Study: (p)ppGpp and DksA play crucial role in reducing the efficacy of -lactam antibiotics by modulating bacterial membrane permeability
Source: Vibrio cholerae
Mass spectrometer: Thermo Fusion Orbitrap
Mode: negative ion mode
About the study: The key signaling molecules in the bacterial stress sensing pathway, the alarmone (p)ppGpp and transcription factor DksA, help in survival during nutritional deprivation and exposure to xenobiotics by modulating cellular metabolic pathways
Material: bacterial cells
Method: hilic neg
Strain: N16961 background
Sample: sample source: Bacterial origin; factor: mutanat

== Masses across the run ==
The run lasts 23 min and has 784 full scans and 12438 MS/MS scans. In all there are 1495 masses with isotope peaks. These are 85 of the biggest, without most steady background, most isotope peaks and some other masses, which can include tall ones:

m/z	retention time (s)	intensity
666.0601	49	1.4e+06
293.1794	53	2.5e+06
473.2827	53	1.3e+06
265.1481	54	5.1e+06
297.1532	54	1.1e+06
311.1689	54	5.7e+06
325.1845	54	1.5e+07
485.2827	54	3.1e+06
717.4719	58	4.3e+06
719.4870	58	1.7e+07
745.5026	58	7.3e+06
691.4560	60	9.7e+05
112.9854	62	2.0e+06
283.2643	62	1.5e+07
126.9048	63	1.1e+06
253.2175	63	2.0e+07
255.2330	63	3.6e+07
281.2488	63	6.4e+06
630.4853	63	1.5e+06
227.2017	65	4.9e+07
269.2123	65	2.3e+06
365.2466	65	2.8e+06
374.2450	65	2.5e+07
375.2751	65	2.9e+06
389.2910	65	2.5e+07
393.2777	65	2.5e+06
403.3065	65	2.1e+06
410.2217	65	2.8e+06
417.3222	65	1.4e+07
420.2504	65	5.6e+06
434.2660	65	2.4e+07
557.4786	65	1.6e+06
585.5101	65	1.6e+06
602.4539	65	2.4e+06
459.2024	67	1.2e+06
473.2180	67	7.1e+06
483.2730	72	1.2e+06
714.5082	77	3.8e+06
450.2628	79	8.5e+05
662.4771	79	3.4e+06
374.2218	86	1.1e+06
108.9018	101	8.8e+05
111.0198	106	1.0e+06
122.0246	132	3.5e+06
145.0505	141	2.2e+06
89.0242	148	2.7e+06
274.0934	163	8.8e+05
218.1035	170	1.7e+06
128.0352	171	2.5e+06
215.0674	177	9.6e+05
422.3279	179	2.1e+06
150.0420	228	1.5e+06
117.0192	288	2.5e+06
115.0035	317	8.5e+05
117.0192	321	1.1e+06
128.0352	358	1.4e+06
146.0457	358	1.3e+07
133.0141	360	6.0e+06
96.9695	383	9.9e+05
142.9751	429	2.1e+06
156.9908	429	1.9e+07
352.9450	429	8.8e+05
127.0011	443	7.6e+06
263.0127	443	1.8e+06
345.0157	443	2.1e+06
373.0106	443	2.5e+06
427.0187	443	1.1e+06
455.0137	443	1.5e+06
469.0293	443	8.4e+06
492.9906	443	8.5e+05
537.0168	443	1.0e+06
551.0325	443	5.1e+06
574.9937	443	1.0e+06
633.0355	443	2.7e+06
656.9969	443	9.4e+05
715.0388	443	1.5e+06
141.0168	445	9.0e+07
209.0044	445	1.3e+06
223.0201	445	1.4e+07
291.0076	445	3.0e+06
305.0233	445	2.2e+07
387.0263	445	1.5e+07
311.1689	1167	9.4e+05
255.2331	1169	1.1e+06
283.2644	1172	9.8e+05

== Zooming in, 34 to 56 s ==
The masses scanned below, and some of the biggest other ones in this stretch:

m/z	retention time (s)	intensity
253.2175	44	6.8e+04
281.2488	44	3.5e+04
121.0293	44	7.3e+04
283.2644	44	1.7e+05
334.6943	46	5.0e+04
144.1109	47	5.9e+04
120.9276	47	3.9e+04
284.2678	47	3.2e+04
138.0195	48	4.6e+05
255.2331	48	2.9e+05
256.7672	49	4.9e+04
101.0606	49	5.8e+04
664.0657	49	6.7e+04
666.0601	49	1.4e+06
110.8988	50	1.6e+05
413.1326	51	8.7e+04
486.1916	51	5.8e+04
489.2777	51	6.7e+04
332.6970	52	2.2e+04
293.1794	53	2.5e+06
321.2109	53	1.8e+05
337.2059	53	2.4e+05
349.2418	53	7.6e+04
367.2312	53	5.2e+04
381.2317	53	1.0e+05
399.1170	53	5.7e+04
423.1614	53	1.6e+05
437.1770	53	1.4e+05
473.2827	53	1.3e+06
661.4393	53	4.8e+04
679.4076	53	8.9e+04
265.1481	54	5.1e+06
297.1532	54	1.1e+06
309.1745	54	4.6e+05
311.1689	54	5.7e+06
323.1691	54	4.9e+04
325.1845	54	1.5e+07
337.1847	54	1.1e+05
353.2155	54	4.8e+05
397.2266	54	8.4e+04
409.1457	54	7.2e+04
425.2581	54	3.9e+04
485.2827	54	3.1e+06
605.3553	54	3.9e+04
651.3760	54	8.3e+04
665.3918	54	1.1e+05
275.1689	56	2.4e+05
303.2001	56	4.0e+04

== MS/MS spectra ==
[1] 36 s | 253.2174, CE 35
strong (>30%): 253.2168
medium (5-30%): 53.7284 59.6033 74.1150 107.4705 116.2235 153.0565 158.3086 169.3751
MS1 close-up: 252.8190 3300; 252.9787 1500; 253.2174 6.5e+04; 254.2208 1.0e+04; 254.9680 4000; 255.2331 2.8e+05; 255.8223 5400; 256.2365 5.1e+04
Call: Best ion formula, uncertain: C16H29O2-. This scan alone may not settle the call.

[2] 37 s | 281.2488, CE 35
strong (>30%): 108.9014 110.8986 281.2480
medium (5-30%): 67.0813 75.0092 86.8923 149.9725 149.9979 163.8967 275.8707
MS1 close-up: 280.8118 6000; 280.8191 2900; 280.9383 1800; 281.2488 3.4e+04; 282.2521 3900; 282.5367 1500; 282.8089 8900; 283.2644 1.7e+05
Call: Best ion formula, uncertain: C18H33O2-. Some main peaks are unassigned, so the spectrum may be mixed.

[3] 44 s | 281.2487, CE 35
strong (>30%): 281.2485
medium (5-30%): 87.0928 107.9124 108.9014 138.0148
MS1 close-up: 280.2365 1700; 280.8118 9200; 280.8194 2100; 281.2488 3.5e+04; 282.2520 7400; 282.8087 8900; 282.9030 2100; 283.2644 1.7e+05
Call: Best ion formula, uncertain: C18H33O2-.

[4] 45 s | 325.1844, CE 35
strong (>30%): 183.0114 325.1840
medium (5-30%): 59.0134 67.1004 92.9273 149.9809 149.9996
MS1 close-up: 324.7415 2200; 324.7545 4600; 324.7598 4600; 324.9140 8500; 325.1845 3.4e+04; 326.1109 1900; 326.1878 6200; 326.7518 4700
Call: Best ion formula, uncertain: C18H29O3S-.
Ranked candidates for C18H30O3S [M-H]-: 4-dodecan-3-ylbenzenesulfonic acid, CCCCCCCCCC(CC)c1ccc(S(=O)(=O)O)cc1 7%; Dodecylbenzenesulfonic acid, CCCCCCCCCCCCc1ccc(S(=O)(=O)O)cc1 4%; other 89%
Peak formulas, by exact mass: 325.1840: C18H29O3S- (precursor); 183.0114: C8H7O3S-; 59.0134: C2H3O2-

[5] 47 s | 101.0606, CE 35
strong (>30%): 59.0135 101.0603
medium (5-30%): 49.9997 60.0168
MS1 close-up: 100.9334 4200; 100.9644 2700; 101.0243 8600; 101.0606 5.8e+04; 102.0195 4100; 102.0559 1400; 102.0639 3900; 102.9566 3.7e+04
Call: Best ion formula, uncertain: C5H9O2-.
Peak formulas, by exact mass: 101.0603: C5H9O2- (precursor); 59.0135: C2H3O2-

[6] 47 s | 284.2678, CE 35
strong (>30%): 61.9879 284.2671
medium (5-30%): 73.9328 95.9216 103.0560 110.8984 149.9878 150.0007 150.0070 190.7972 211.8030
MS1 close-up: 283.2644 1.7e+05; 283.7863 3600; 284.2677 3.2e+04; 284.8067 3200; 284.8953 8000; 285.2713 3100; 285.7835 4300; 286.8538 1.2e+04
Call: Best ion formula, uncertain: C18H35O2-. The selected precursor is its M+1 isotope peak.

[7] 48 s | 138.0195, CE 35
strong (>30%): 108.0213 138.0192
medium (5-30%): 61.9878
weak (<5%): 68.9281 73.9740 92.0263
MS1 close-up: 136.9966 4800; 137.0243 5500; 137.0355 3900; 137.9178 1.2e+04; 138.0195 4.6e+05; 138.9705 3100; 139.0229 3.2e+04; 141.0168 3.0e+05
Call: Ion formula C6H4NO3-; adduct and structure open.

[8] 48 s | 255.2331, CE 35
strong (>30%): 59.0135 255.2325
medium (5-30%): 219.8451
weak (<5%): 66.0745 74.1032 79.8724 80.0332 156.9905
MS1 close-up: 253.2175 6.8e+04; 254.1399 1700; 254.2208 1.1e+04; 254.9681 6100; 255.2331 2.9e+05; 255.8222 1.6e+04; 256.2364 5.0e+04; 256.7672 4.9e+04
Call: Tentatively Palmitic acid, CCCCCCCCCCCCCCCC(=O)O or a related isomer (C16H32O2, [M-H]-).
Ranked candidates for C16H32O2 [M-H]-: Palmitic acid, CCCCCCCCCCCCCCCC(=O)O 27%; other 73%
Peak formulas, by exact mass: 255.2325: C16H31O2- (precursor); 59.0135: C2H3O2-

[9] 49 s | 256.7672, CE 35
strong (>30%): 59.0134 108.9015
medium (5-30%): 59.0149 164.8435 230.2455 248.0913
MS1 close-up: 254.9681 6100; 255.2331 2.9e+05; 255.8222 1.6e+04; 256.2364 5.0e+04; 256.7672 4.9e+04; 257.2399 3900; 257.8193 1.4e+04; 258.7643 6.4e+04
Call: Reads as inorganic or metal-containing ion. This scan alone may not settle the call. The spectrum may be mixed.

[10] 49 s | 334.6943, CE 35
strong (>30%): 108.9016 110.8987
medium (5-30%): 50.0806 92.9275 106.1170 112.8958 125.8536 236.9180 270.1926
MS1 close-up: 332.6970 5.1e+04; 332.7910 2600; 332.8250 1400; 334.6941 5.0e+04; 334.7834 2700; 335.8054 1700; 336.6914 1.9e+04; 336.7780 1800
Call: Reads as inorganic or metal-containing ion.

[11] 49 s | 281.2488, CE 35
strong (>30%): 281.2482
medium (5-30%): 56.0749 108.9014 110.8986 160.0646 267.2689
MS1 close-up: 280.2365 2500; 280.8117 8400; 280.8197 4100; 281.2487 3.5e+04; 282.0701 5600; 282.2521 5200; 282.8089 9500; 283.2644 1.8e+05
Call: Best ion formula, uncertain: C18H33O2-.

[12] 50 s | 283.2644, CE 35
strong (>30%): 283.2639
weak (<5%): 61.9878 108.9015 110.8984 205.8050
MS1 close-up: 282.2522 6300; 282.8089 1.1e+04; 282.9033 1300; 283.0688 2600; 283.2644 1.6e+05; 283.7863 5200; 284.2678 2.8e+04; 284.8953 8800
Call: Best ion formula, uncertain: C18H35O2-.

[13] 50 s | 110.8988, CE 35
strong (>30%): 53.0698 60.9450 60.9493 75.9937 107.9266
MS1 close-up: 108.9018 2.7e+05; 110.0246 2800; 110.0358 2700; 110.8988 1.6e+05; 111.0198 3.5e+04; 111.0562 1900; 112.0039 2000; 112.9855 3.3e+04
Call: Reads as inorganic or metal-containing ion.

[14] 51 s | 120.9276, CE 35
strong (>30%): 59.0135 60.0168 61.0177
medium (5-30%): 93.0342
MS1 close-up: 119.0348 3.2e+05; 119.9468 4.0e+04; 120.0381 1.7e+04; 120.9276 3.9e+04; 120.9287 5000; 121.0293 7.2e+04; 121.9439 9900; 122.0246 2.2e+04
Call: Formula: undetermined. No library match. The spectrum may be mixed.

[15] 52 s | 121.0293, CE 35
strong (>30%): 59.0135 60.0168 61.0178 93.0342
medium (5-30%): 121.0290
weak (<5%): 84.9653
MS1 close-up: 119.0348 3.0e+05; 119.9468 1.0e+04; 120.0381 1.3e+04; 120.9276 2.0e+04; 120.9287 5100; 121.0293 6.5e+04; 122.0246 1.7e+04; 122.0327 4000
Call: Ion formula C7H5O2-; adduct and structure open. Possibly formed in the source.

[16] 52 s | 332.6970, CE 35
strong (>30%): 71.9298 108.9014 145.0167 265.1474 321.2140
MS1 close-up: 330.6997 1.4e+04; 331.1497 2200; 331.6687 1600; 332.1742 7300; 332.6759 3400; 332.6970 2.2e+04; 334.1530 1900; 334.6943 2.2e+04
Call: Reads as inorganic or metal-containing ion. This scan alone may not settle the call.

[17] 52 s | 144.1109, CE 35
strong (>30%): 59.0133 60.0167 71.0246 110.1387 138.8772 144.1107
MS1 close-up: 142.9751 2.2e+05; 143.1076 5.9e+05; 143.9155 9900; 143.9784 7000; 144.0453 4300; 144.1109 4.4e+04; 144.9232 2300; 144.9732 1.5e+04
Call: Ion formula C8H15O2-; adduct and structure open. The selected precursor is its M+1 isotope peak.

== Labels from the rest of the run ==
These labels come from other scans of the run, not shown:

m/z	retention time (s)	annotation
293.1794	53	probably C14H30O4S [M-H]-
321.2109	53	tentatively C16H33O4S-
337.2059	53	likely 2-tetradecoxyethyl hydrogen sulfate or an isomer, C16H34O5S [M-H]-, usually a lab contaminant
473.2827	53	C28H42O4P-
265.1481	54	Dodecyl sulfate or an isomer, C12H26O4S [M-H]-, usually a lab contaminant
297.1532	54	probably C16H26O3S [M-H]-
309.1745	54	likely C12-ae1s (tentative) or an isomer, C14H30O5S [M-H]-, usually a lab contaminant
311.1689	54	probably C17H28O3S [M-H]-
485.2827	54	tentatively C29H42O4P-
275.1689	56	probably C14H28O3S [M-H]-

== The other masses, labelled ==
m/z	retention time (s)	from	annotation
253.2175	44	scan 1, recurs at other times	tentatively C16H29O2- (perhaps background, or a peak's tail)
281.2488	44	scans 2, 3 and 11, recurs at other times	tentatively C18H33O2- (the spectrum may be mixed) (perhaps background, or a peak's tail)
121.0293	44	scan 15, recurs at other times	probably C7H5O2- (perhaps background, or a peak's tail)
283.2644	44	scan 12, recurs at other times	tentatively C18H35O2- (perhaps background, or a peak's tail)
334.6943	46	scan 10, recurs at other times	probably an inorganic or metal-containing ion (perhaps background, or a peak's tail)
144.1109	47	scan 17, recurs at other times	perhaps an isotope peak of C8H15O2- (perhaps background, or a peak's tail)
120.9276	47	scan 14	not assigned
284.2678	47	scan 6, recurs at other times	perhaps an isotope peak of C18H35O2- (perhaps background, or a peak's tail)
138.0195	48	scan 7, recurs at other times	probably C6H4NO3- (perhaps background, or a peak's tail)
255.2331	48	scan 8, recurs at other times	tentatively Palmitic acid or an isomer, C16H32O2 [M-H]- (perhaps background, or a peak's tail)
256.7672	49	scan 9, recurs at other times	probably an inorganic or metal-containing ion (perhaps background, or a peak's tail)
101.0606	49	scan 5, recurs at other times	tentatively C5H9O2- (perhaps background, or a peak's tail)
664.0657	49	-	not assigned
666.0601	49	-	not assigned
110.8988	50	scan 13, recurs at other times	probably an inorganic or metal-containing ion (perhaps background, or a peak's tail)
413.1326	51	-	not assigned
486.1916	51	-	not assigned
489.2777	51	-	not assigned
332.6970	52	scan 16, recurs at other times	probably an inorganic or metal-containing ion (perhaps background, or a peak's tail)
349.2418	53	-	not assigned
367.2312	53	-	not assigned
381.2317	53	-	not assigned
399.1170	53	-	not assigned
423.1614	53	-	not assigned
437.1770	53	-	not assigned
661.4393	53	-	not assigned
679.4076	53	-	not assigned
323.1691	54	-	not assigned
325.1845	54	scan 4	tentatively C18H29O3S-
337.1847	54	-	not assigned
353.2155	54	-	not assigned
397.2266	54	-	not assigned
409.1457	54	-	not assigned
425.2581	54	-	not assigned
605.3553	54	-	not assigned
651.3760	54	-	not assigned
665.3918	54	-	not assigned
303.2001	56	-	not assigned